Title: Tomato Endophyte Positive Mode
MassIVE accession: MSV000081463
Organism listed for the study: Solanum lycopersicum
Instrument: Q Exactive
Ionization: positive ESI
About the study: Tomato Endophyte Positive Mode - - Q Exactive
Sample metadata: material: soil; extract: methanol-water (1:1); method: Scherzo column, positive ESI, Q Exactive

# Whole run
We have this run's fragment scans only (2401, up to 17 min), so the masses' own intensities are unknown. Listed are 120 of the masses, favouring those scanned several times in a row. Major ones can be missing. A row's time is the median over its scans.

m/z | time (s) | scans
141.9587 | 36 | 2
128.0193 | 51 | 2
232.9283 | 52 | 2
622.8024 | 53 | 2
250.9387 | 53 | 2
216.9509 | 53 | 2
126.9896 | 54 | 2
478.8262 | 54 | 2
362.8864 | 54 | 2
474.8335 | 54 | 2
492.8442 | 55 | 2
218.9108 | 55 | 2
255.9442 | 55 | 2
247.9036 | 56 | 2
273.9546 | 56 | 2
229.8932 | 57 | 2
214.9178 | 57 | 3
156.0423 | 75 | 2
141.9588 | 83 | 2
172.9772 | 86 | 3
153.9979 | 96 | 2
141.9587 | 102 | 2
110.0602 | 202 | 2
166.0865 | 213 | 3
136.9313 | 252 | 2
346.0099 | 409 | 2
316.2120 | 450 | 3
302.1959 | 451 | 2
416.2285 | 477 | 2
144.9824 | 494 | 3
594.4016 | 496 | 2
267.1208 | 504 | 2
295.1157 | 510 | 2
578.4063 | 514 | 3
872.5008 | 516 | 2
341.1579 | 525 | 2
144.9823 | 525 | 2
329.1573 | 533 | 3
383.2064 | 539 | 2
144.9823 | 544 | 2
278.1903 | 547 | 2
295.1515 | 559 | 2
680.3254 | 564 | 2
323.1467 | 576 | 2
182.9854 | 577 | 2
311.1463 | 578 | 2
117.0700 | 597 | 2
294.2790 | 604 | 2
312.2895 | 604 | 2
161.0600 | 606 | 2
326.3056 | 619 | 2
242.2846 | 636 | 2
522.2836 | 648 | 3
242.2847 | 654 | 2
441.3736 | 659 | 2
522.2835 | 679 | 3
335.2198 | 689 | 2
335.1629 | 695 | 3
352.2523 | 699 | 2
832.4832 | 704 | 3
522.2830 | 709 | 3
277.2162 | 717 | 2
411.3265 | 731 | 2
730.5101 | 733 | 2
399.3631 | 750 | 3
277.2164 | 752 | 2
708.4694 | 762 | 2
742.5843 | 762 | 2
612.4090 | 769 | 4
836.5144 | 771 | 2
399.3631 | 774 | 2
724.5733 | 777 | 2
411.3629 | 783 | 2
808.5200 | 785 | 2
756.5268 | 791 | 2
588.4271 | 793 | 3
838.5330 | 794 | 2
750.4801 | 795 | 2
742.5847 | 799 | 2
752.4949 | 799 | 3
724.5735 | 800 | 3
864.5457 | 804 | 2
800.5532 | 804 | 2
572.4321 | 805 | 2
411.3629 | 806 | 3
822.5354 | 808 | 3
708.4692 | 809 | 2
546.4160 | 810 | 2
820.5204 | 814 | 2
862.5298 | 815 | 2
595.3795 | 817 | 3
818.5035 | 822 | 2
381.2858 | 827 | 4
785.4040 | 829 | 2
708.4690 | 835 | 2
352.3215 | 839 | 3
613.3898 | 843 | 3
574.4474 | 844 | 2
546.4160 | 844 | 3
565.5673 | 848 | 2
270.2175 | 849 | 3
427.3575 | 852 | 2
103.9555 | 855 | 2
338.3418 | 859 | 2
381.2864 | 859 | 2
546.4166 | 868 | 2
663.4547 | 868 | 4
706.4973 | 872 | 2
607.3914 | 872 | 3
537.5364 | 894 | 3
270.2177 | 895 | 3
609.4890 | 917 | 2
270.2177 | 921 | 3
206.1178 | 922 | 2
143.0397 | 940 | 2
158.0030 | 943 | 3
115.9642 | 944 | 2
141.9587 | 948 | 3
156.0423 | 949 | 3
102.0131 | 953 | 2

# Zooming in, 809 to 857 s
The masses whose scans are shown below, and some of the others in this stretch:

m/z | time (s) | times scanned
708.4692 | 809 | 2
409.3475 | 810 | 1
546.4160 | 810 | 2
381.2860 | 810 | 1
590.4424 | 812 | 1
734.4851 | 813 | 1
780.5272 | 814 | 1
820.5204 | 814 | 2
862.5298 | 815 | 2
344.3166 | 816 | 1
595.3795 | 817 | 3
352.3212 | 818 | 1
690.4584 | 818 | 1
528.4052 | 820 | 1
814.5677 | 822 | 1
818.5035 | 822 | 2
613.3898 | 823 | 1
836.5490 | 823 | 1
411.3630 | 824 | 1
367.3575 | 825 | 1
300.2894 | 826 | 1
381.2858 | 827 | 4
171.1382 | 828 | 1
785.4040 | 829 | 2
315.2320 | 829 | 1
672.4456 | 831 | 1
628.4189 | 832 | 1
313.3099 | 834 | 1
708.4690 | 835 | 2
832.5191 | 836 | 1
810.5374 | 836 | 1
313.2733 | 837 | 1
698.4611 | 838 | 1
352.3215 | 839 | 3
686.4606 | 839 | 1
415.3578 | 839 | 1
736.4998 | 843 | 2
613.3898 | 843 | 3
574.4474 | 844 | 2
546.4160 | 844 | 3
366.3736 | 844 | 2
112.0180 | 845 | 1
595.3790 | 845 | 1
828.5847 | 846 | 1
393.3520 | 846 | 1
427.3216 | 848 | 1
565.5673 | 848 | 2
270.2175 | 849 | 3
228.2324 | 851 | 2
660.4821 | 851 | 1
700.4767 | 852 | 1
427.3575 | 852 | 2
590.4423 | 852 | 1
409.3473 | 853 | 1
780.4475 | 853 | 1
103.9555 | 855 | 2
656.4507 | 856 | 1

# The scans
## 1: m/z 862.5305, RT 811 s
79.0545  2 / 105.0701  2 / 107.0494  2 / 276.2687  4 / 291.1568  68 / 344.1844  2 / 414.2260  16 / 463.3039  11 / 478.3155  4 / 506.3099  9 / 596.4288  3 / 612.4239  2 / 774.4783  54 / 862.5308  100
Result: Tentative composition C46H78NaO13+. The selected precursor is its M+1 isotope peak.

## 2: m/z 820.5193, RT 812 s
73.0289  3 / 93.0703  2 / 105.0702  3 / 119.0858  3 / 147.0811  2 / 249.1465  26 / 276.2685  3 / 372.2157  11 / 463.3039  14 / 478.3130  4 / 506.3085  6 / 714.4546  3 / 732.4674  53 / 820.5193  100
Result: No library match. No confident formula. Low-mass fragments fit 119.0858 C9H11+, 105.0702 C8H9+, 73.0289 C3H5O2+.

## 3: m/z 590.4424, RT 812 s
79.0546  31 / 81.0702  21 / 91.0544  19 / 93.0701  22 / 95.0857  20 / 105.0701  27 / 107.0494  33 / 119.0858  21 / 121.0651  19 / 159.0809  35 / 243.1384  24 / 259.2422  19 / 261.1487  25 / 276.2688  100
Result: A weak lead: Cer 35:6;O5, C35H59NO6, [M+H]+.
Peak formulas, by exact mass:
- m/z 276.2688 C19H34N+
- m/z 261.1487 C16H21O3+
- m/z 259.2422 C19H31+
- m/z 243.1384 C16H19O2+
- m/z 159.0809 C11H11O+
- m/z 121.0651 C8H9O+
- m/z 119.0858 C9H11+
- m/z 107.0494 C7H7O+
- m/z 105.0701 C8H9+
- m/z 95.0857 C7H11+
- m/z 93.0701 C7H9+
- m/z 91.0544 C7H7+
- m/z 81.0702 C6H9+
- m/z 79.0546 C6H7+

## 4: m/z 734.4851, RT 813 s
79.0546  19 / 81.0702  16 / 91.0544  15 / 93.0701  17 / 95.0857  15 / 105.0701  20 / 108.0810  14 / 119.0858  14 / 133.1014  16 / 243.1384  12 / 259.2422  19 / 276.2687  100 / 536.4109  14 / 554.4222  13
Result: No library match. Formula candidates: C41H68NO10+, score 0.19. Neutral losses: C6H12O6 to 554.4222. Low-mass fragments fit 133.1014 C10H13+, 119.0858 C9H11+, 108.0810 C7H10N+, 105.0701 C8H9+, 95.0857 C7H11+, 93.0701 C7H9+, 91.0544 C7H7+, 81.0702 C6H9+, 79.0546 C6H7+.

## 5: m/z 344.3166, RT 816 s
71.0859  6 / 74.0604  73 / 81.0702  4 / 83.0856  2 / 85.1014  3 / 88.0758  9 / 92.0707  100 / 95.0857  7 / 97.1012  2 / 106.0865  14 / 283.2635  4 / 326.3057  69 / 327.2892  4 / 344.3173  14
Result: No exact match. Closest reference: Thr-C17:0, CCCCCCCCCCCCCCCCC(=O)NC(C(=O)O)C(C)O ([M+H]+ 372.3108), shifted by -27.9949 (-CO). Formula C20H41NO3, [M+H]+. The scaffold is a hypothesis.
Peak formulas, by exact mass:
- m/z 344.3173 C20H42NO3+ (precursor)
- m/z 326.3057 C20H40NO2+ (loss of H2O)
- m/z 97.1012 C7H13+
- m/z 95.0857 C7H11+
- m/z 92.0707 C3H10NO2+
- m/z 85.1014 C6H13+
- m/z 83.0856 C6H11+
- m/z 81.0702 C6H9+
- m/z 74.0604 C3H8NO+

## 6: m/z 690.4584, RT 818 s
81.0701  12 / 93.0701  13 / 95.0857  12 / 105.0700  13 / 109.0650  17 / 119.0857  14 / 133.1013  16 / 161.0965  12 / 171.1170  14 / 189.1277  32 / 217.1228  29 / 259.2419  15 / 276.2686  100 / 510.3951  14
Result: Tentative composition C39H64NO9+. Another ion of the same compound would help confirm this.
Peak formulas, by exact mass:
- m/z 510.3951 C33H52NO3+
- m/z 276.2686 C19H34N+
- m/z 259.2419 C19H31+
- m/z 217.1228 C14H17O2+
- m/z 189.1277 C13H17O+
- m/z 171.1170 C13H15+
- m/z 161.0965 C11H13O+
- m/z 133.1013 C10H13+
- m/z 119.0857 C9H11+
- m/z 109.0650 C7H9O+
- m/z 105.0700 C8H9+
- m/z 95.0857 C7H11+
- m/z 93.0701 C7H9+
- m/z 81.0701 C6H9+

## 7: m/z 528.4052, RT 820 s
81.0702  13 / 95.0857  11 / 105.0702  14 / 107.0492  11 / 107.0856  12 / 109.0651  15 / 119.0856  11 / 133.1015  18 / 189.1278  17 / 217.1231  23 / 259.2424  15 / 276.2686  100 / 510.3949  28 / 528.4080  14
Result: Tentative composition C33H54NO4+.
Peak formulas, by exact mass:
- m/z 528.4080 C33H54NO4+ (precursor)
- m/z 510.3949 C33H52NO3+ (loss of H2O)
- m/z 276.2686 C19H34N+
- m/z 259.2424 C19H31+
- m/z 217.1231 C14H17O2+
- m/z 189.1278 C13H17O+
- m/z 133.1015 C10H13+
- m/z 119.0856 C9H11+
- m/z 109.0651 C7H9O+
- m/z 107.0856 C8H11+
- m/z 107.0492 C7H7O+
- m/z 105.0702 C8H9+
- m/z 95.0857 C7H11+
- m/z 81.0702 C6H9+

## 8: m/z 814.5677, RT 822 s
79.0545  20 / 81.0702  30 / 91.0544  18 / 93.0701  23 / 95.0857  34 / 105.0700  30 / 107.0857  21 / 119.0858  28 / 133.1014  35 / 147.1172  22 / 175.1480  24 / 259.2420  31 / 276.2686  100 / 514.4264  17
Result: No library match. No confident formula. Low-mass fragments fit 147.1172 C11H15+, 133.1014 C10H13+, 119.0858 C9H11+, 107.0857 C8H11+, 105.0700 C8H9+, 95.0857 C7H11+, 93.0701 C7H9+, 91.0544 C7H7+, 81.0702 C6H9+, 79.0545 C6H7+. Often a marker: 91.0544 (benzyl or tropylium); isomers are possible.

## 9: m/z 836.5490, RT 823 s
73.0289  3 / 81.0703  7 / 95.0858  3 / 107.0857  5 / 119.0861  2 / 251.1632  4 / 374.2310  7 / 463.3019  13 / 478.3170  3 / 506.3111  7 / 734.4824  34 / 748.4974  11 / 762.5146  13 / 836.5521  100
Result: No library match. No confident formula. Low-mass fragments fit 119.0861 C9H11+, 107.0857 C8H11+, 95.0858 C7H11+, 81.0703 C6H9+, 73.0289 C3H5O2+.

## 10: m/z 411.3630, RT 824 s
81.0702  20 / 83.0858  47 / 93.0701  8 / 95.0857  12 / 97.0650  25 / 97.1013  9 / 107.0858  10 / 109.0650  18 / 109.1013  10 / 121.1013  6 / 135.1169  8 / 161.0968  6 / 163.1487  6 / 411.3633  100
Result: Ion C29H47O+, likely [M+H]+ of C29H46O; structure open. Class: Steroids and steroid derivatives.
Peak formulas, by exact mass:
- m/z 411.3633 C29H47O+ (precursor)
- m/z 163.1487 C12H19+
- m/z 161.0968 C11H13O+
- m/z 135.1169 C10H15+
- m/z 121.1013 C9H13+
- m/z 109.1013 C8H13+
- m/z 109.0650 C7H9O+
- m/z 107.0858 C8H11+
- m/z 97.1013 C7H13+
- m/z 97.0650 C6H9O+
- m/z 95.0857 C7H11+
- m/z 93.0701 C7H9+
- m/z 83.0858 C6H11+
- m/z 81.0702 C6H9+
Candidates for C29H46O [M+H]+, with the chance of each:
- Stigmasta-4,22-dien-3-one, CCC(C=CC(C)C1CCC2C3CCC4=CC(=O)CCC4(C)C3CCC12C)C(C)C, p=0.49
- not listed, p=0.51

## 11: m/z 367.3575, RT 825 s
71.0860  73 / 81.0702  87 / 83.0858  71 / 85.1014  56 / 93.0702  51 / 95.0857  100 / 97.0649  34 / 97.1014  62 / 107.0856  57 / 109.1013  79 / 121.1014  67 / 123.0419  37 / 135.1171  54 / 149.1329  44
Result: Composition C24H47O2+; not identified further.
Peak formulas, by exact mass:
- m/z 149.1329 C11H17+
- m/z 135.1171 C10H15+
- m/z 121.1014 C9H13+
- m/z 109.1013 C8H13+
- m/z 107.0856 C8H11+
- m/z 97.1014 C7H13+
- m/z 97.0649 C6H9O+
- m/z 95.0857 C7H11+
- m/z 93.0702 C7H9+
- m/z 85.1014 C6H13+
- m/z 83.0858 C6H11+
- m/z 81.0702 C6H9+
- m/z 71.0860 C5H11+

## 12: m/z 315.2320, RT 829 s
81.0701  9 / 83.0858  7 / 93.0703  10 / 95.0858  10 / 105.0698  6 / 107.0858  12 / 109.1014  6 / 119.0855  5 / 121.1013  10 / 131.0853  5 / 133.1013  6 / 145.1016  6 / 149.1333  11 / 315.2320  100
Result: Composition C21H31O2+; not identified further.
Peak formulas, by exact mass:
- m/z 315.2320 C21H31O2+ (precursor)
- m/z 149.1333 C11H17+
- m/z 145.1016 C11H13+
- m/z 133.1013 C10H13+
- m/z 131.0853 C10H11+
- m/z 121.1013 C9H13+
- m/z 119.0855 C9H11+
- m/z 109.1014 C8H13+
- m/z 107.0858 C8H11+
- m/z 105.0698 C8H9+
- m/z 95.0858 C7H11+
- m/z 93.0703 C7H9+
- m/z 83.0858 C6H11+
- m/z 81.0701 C6H9+

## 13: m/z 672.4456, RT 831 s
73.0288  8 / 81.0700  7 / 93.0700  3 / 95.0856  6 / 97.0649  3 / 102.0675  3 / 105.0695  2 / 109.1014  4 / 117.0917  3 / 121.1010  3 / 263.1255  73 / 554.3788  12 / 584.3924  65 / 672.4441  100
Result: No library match. No confident formula. Low-mass fragments fit 95.0856 C7H11+, 81.0700 C6H9+, 73.0288 C3H5O2+.

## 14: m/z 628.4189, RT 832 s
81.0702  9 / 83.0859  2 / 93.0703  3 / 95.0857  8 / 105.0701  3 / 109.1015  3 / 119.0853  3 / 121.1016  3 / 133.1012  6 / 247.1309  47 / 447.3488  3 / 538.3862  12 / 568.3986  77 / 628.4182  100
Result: Tentative composition C35H59NNaO7+.
Peak formulas, by exact mass:
- m/z 628.4182 C35H59NNaO7+ (precursor)
- m/z 568.3986 C33H55NNaO5+ (loss of C2H4O2)
- m/z 538.3862 C32H53NNaO4+ (loss of C3H6O3)
- m/z 247.1309 C13H20NaO3+
- m/z 133.1012 C10H13+
- m/z 95.0857 C7H11+
- m/z 93.0703 C7H9+
- m/z 81.0702 C6H9+

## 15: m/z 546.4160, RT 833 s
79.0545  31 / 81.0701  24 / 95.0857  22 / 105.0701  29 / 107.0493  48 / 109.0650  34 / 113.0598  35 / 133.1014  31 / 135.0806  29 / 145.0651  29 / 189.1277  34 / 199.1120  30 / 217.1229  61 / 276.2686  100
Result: Ion C33H56NO5+, likely [M+H]+ of C33H55NO5; structure open.
Peak formulas, by exact mass:
- m/z 276.2686 C19H34N+
- m/z 217.1229 C14H17O2+
- m/z 199.1120 C14H15O+
- m/z 189.1277 C13H17O+
- m/z 145.0651 C10H9O+
- m/z 135.0806 C9H11O+
- m/z 133.1014 C10H13+
- m/z 113.0598 C6H9O2+
- m/z 109.0650 C7H9O+
- m/z 107.0493 C7H7O+
- m/z 105.0701 C8H9+
- m/z 95.0857 C7H11+
- m/z 81.0701 C6H9+
- m/z 79.0545 C6H7+

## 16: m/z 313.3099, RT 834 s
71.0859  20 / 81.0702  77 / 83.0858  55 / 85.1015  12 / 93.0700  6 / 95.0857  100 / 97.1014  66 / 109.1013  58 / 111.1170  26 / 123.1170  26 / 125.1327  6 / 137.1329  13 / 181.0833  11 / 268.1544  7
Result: Ion C20H41O2+, likely [M+H]+ of C20H40O2; structure open.
Peak formulas, by exact mass:
- m/z 137.1329 C10H17+
- m/z 125.1327 C9H17+
- m/z 123.1170 C9H15+
- m/z 111.1170 C8H15+
- m/z 109.1013 C8H13+
- m/z 97.1014 C7H13+
- m/z 95.0857 C7H11+
- m/z 93.0700 C7H9+
- m/z 85.1015 C6H13+
- m/z 83.0858 C6H11+
- m/z 81.0702 C6H9+
- m/z 71.0859 C5H11+

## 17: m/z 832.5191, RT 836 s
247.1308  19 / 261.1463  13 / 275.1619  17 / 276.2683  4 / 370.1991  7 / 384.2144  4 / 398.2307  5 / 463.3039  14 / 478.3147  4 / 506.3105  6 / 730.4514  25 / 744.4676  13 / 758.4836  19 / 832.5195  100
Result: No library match. No confident formula.

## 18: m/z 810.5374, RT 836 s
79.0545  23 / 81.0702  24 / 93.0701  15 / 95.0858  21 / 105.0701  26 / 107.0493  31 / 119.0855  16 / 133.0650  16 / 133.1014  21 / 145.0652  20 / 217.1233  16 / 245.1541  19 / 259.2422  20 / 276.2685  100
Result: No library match. No confident formula. Low-mass fragments fit 133.1014 C10H13+, 119.0855 C9H11+, 105.0701 C8H9+, 95.0858 C7H11+, 93.0701 C7H9+, 81.0702 C6H9+, 79.0545 C6H7+.

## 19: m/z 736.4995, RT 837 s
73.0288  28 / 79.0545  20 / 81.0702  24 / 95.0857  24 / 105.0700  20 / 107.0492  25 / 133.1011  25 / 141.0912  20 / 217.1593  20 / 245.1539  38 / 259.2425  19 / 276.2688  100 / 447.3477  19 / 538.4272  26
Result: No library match. Formula candidates: C41H70NO10+, score 0.20. Low-mass fragments fit 133.1011 C10H13+, 105.0700 C8H9+, 95.0857 C7H11+, 81.0702 C6H9+, 79.0545 C6H7+, 73.0288 C3H5O2+.

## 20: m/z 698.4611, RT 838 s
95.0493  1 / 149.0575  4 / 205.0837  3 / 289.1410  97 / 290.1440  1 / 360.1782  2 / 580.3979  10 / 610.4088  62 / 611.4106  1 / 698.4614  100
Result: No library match. Formula candidates: C39H65NNaO8+, score 0.15.

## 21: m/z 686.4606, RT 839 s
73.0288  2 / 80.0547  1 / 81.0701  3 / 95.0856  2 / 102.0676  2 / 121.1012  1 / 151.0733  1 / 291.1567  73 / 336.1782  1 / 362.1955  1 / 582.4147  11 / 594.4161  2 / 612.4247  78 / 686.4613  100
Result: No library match. Formula candidates: C38H65NNaO8+, score 0.11.

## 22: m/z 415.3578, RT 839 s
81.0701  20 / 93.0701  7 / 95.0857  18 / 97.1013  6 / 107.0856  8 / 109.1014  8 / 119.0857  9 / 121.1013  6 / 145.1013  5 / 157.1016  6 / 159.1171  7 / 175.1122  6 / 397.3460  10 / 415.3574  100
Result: Ion C28H47O2+, likely [M+H]+ of C28H46O2; structure open. Class: Steroids and steroid derivatives.
Peak formulas, by exact mass:
- m/z 415.3574 C28H47O2+ (precursor)
- m/z 397.3460 C28H45O+ (loss of H2O)
- m/z 175.1122 C12H15O+
- m/z 159.1171 C12H15+
- m/z 157.1016 C12H13+
- m/z 145.1013 C11H13+
- m/z 121.1013 C9H13+
- m/z 119.0857 C9H11+
- m/z 109.1014 C8H13+
- m/z 107.0856 C8H11+
- m/z 97.1013 C7H13+
- m/z 95.0857 C7H11+
- m/z 93.0701 C7H9+
- m/z 81.0701 C6H9+
Candidates for C28H46O2 [M+H]+, with the chance of each:
- 7-Ketocampesterol, CC(C)C(C)CCC(C)C1CCC2C3C(=O)C=C4CC(O)CCC4(C)C3CCC12C, p=0.12
- CC(C)C(C)CCC(C)C1CCC2C3C(C=O)=C4CC(O)CCC4(C)C3CCC12C, p=0.10
- 5a-Campestan-3,6-dion, CC(C)C(C)CCC(C)C1CCC2C3CC(=O)C4CC(=O)CCC4(C)C3CCC12C, p=0.04
- CCC(CCCC1CCC2C3C(=O)C=C4CC(O)CCC4(C)C3CCC12C)C(C)C, p=0.04
- CC(CCCC(C)(C)C)C1CCC2C3C(=O)C=C4CC(O)CCC4(C)C3CCC12C, p=0.03
- not listed, p=0.67

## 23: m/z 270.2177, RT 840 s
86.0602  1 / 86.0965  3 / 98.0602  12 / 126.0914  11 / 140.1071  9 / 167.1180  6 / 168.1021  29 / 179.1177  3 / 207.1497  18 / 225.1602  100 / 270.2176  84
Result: Ion C14H28N3O2+, likely [M+H]+ of C14H27N3O2; structure open.
Peak formulas, by exact mass:
- m/z 270.2176 C14H28N3O2+ (precursor)
- m/z 225.1602 C12H21N2O2+ (loss of C2H7N)
- m/z 207.1497 C12H19N2O+
- m/z 168.1021 C9H14NO2+
- m/z 167.1180 C9H15N2O+
- m/z 140.1071 C8H14NO+
- m/z 126.0914 C7H12NO+
- m/z 98.0602 C5H8NO+

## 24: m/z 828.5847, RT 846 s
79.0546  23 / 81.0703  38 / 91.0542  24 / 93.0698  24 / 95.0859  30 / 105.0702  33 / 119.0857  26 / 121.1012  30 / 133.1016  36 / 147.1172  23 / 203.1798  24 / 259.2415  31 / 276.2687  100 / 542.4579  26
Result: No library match. No confident formula. Low-mass fragments fit 147.1172 C11H15+, 133.1016 C10H13+, 121.1012 C9H13+, 119.0857 C9H11+, 105.0702 C8H9+, 95.0859 C7H11+, 93.0698 C7H9+, 91.0542 C7H7+, 81.0703 C6H9+, 79.0546 C6H7+. Often a marker: 91.0542 (benzyl or tropylium); isomers are possible.

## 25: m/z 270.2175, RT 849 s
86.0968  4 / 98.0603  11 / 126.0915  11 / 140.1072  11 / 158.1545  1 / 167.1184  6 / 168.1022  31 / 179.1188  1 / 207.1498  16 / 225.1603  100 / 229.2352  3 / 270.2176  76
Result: Ion C14H28N3O2+, likely [M+H]+ of C14H27N3O2; structure open.
Peak formulas, by exact mass:
- m/z 270.2176 C14H28N3O2+ (precursor)
- m/z 225.1603 C12H21N2O2+ (loss of C2H7N)
- m/z 207.1498 C12H19N2O+
- m/z 168.1022 C9H14NO2+
- m/z 167.1184 C9H15N2O+
- m/z 140.1072 C8H14NO+
- m/z 126.0915 C7H12NO+
- m/z 98.0603 C5H8NO+

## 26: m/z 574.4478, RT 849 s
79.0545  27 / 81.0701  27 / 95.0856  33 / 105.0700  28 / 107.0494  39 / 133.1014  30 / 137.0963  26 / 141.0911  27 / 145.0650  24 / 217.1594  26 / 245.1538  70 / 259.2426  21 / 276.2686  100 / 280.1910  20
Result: Composition C35H60NO5+; not identified further.
Peak formulas, by exact mass:
- m/z 280.1910 C16H26NO3+
- m/z 276.2686 C19H34N+
- m/z 259.2426 C19H31+
- m/z 245.1538 C16H21O2+
- m/z 217.1594 C15H21O+
- m/z 145.0650 C10H9O+
- m/z 141.0911 C8H13O2+
- m/z 137.0963 C9H13O+
- m/z 133.1014 C10H13+
- m/z 107.0494 C7H7O+
- m/z 105.0700 C8H9+
- m/z 95.0856 C7H11+
- m/z 81.0701 C6H9+
- m/z 79.0545 C6H7+

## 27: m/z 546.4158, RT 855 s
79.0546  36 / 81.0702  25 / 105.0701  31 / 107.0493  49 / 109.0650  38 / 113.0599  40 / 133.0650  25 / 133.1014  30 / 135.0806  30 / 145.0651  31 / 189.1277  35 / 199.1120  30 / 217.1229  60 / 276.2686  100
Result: Ion C33H56NO5+, likely [M+H]+ of C33H55NO5; structure open.
Peak formulas, by exact mass:
- m/z 276.2686 C19H34N+
- m/z 217.1229 C14H17O2+
- m/z 199.1120 C14H15O+
- m/z 189.1277 C13H17O+
- m/z 145.0651 C10H9O+
- m/z 135.0806 C9H11O+
- m/z 133.1014 C10H13+
- m/z 133.0650 C9H9O+
- m/z 113.0599 C6H9O2+
- m/z 109.0650 C7H9O+
- m/z 107.0493 C7H7O+
- m/z 105.0701 C8H9+
- m/z 81.0702 C6H9+
- m/z 79.0546 C6H7+

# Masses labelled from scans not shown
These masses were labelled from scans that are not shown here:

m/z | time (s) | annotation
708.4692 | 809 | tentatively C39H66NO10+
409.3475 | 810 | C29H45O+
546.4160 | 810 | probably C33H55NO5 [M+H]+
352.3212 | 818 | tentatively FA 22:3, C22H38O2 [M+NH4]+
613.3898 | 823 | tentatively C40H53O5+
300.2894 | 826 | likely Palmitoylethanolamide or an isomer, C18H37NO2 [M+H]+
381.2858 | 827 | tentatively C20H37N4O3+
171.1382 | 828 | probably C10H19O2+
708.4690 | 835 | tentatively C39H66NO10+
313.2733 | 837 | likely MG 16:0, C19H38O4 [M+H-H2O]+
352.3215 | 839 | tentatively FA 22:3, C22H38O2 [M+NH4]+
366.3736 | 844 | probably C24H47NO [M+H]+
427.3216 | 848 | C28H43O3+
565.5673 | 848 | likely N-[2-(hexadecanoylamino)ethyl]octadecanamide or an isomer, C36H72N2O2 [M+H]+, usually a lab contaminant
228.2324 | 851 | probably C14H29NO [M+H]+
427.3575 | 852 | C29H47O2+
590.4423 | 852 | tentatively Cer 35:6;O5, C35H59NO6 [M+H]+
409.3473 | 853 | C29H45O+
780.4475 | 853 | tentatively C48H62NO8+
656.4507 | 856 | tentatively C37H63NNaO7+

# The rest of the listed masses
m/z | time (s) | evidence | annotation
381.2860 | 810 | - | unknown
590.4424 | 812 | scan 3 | tentatively Cer 35:6;O5, C35H59NO6 [M+H]+
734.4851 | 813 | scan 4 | unknown
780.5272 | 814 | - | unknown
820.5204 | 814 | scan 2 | unknown
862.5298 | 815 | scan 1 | perhaps an isotope peak of C46H78NaO13+
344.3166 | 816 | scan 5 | probably C20H41NO3 [M+H]+
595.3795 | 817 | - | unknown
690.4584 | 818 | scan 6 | tentatively C39H64NO9+
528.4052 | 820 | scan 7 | tentatively C33H54NO4+
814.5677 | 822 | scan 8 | unknown
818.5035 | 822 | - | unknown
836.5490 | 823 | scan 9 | unknown
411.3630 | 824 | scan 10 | probably C29H46O [M+H]+
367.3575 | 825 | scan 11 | C24H47O2+
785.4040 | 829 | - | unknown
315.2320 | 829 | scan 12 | C21H31O2+
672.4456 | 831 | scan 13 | unknown
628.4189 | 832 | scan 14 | tentatively C35H59NNaO7+
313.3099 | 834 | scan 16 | probably C20H40O2 [M+H]+
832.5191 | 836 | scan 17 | unknown
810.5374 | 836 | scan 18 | unknown
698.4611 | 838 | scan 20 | unknown
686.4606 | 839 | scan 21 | unknown
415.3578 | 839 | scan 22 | probably C28H46O2 [M+H]+
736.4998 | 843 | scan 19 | unknown
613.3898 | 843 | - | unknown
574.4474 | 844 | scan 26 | C35H60NO5+
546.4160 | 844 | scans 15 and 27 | probably C33H55NO5 [M+H]+
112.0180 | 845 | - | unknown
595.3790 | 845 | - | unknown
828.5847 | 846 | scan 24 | unknown
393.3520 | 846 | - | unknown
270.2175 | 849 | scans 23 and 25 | probably C14H27N3O2 [M+H]+
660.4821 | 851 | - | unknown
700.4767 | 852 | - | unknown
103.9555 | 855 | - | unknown